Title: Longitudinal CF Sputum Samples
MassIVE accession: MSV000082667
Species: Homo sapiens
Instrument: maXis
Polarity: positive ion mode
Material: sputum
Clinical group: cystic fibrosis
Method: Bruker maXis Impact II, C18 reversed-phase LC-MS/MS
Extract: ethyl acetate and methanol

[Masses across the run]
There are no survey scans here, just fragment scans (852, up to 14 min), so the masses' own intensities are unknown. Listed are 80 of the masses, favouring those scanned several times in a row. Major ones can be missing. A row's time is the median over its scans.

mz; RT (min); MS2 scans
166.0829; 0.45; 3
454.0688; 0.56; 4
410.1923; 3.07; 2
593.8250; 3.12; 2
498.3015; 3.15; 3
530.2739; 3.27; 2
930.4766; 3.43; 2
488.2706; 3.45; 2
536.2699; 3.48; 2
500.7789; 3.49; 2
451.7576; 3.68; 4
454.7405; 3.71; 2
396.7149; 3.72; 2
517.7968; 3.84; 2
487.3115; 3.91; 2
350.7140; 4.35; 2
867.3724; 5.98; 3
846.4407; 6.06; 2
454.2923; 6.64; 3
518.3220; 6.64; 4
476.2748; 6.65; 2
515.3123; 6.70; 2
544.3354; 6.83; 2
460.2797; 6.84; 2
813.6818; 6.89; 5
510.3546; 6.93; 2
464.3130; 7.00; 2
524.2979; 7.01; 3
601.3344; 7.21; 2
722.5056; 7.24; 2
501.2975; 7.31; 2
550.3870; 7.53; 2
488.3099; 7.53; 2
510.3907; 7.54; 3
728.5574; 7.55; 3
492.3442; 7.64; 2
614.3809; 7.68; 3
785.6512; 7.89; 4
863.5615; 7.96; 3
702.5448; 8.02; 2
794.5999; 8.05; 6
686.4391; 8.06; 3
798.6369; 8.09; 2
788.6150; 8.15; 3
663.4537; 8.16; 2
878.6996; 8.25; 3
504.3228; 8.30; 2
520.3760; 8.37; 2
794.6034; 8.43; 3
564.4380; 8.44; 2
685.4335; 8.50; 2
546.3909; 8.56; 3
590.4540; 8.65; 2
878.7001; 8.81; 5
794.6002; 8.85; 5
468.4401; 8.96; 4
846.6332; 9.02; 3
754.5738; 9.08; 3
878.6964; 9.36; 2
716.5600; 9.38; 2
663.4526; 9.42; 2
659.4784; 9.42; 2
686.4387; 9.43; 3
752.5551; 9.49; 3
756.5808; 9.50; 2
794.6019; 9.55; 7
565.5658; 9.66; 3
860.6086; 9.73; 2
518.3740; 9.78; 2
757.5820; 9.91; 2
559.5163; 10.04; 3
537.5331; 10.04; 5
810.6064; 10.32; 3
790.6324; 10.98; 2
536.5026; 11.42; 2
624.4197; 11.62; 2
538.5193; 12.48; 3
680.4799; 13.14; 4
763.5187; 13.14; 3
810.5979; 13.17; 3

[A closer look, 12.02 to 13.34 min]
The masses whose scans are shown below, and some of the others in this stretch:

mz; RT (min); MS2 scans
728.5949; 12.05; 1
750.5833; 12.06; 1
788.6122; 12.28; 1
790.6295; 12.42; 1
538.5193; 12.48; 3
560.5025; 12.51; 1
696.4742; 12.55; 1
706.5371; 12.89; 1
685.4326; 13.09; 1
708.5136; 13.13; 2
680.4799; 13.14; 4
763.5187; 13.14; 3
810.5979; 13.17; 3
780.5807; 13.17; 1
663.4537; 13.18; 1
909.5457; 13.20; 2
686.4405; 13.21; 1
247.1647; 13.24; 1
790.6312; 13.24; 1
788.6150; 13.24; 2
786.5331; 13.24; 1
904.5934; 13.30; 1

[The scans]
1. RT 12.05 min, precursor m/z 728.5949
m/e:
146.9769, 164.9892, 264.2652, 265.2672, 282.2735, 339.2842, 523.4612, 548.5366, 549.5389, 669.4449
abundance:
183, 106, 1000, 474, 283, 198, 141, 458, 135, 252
Ion formula probably C42H82NO8+. This scan alone may not settle the call. Some main peaks are unassigned, so the spectrum may be mixed.

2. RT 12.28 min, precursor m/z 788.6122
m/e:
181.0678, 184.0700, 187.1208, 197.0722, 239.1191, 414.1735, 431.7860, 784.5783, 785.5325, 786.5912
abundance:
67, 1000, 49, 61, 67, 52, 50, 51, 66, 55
Ion formula probably C44H87NO8P+.

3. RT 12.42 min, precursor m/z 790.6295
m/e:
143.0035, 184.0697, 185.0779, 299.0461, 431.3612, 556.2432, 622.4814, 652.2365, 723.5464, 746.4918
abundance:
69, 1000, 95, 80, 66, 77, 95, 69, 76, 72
Assigned product ions: 622.4814 C33H69NO7P+, 431.3612 C25H52O3P+. The ion is C44H89NO8P+.

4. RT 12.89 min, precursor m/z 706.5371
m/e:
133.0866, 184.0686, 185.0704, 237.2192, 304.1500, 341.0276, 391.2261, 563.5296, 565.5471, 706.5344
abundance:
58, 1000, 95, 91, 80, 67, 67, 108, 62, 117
The ion is C38H77NO8P+. Some main peaks are unassigned, so the spectrum may be mixed.

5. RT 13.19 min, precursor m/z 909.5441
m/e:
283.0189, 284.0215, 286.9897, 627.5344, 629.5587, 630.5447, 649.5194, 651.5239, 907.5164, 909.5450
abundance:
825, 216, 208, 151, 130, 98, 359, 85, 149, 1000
Probably PI 38:4, C47H83O13P, as [M+Na]+.

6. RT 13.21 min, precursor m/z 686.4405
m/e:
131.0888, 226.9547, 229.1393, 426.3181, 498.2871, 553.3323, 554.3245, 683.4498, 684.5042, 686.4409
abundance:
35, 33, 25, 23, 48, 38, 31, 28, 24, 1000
Ion formula probably C36H65NO9P+. This scan alone may not settle the call.

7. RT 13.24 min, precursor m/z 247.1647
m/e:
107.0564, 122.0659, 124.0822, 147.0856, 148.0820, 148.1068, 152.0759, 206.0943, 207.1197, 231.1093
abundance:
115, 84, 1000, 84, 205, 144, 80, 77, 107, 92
Ion formula probably C11H23N2O4+. Some main peaks are unassigned, so the spectrum may be mixed.

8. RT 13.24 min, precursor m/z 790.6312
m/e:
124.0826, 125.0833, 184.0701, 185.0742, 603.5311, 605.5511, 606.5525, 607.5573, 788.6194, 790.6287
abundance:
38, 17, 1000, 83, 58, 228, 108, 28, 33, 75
The ion is C44H89NO8P+.

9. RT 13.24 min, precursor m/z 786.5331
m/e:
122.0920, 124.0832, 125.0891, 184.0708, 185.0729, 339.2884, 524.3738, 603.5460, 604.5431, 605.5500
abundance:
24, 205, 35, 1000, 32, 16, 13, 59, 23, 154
Ion formula probably C42H77NO10P+. Likely class: Glycerophospholipids.

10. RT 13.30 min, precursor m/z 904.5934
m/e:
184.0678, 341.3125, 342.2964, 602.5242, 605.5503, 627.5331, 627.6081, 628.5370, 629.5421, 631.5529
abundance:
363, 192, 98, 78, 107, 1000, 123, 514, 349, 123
Ion formula probably C47H87NO13P+.

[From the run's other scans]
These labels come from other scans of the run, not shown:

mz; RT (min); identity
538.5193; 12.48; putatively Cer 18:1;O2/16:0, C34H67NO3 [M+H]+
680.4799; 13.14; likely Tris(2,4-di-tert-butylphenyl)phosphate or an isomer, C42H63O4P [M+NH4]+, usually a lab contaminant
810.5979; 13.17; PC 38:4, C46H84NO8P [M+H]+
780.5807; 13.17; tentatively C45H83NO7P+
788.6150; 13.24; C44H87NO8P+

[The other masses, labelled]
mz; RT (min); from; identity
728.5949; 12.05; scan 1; tentatively C42H82NO8+ (the spectrum may be mixed)
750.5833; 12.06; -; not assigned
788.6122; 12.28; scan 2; tentatively C44H87NO8P+
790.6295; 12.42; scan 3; probably C44H89NO8P+
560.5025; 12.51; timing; probably [M+Na]+ of the molecule that gives 538.5193 (putatively Cer 18:1;O2/16:0)
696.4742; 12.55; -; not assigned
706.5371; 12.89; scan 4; probably C38H77NO8P+ (the spectrum may be mixed)
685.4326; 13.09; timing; probably [M+Na]+ of the molecule that gives 680.4799 (likely Tris(2,4-di-tert-butylphenyl)phosphate or an isomer), usually a lab contaminant
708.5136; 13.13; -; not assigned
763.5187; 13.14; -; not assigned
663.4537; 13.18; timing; probably [M+H]+ of the molecule that gives 680.4799 (likely Tris(2,4-di-tert-butylphenyl)phosphate or an isomer), usually a lab contaminant
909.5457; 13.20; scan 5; likely PI 38:4, C47H83O13P [M+Na]+
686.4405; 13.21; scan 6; tentatively C36H65NO9P+
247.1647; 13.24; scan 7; tentatively C11H23N2O4+ (the spectrum may be mixed)
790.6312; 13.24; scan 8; probably C44H89NO8P+
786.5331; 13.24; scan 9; tentatively C42H77NO10P+
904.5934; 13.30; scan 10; tentatively C47H87NO13P+

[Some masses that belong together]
- At 12.48 min, 2 masses probably come from one molecule, putatively Cer 18:1;O2/16:0 (C34H67NO3): 538.5193 [M+H]+ and 560.5025 [M+Na]+.
- At 13.14 min, 3 masses probably come from one molecule, likely Tris(2,4-di-tert-butylphenyl)phosphate or an isomer (C42H63O4P), usually a lab contaminant: 680.4799 [M+NH4]+, 663.4537 [M+H]+ and 685.4326 [M+Na]+.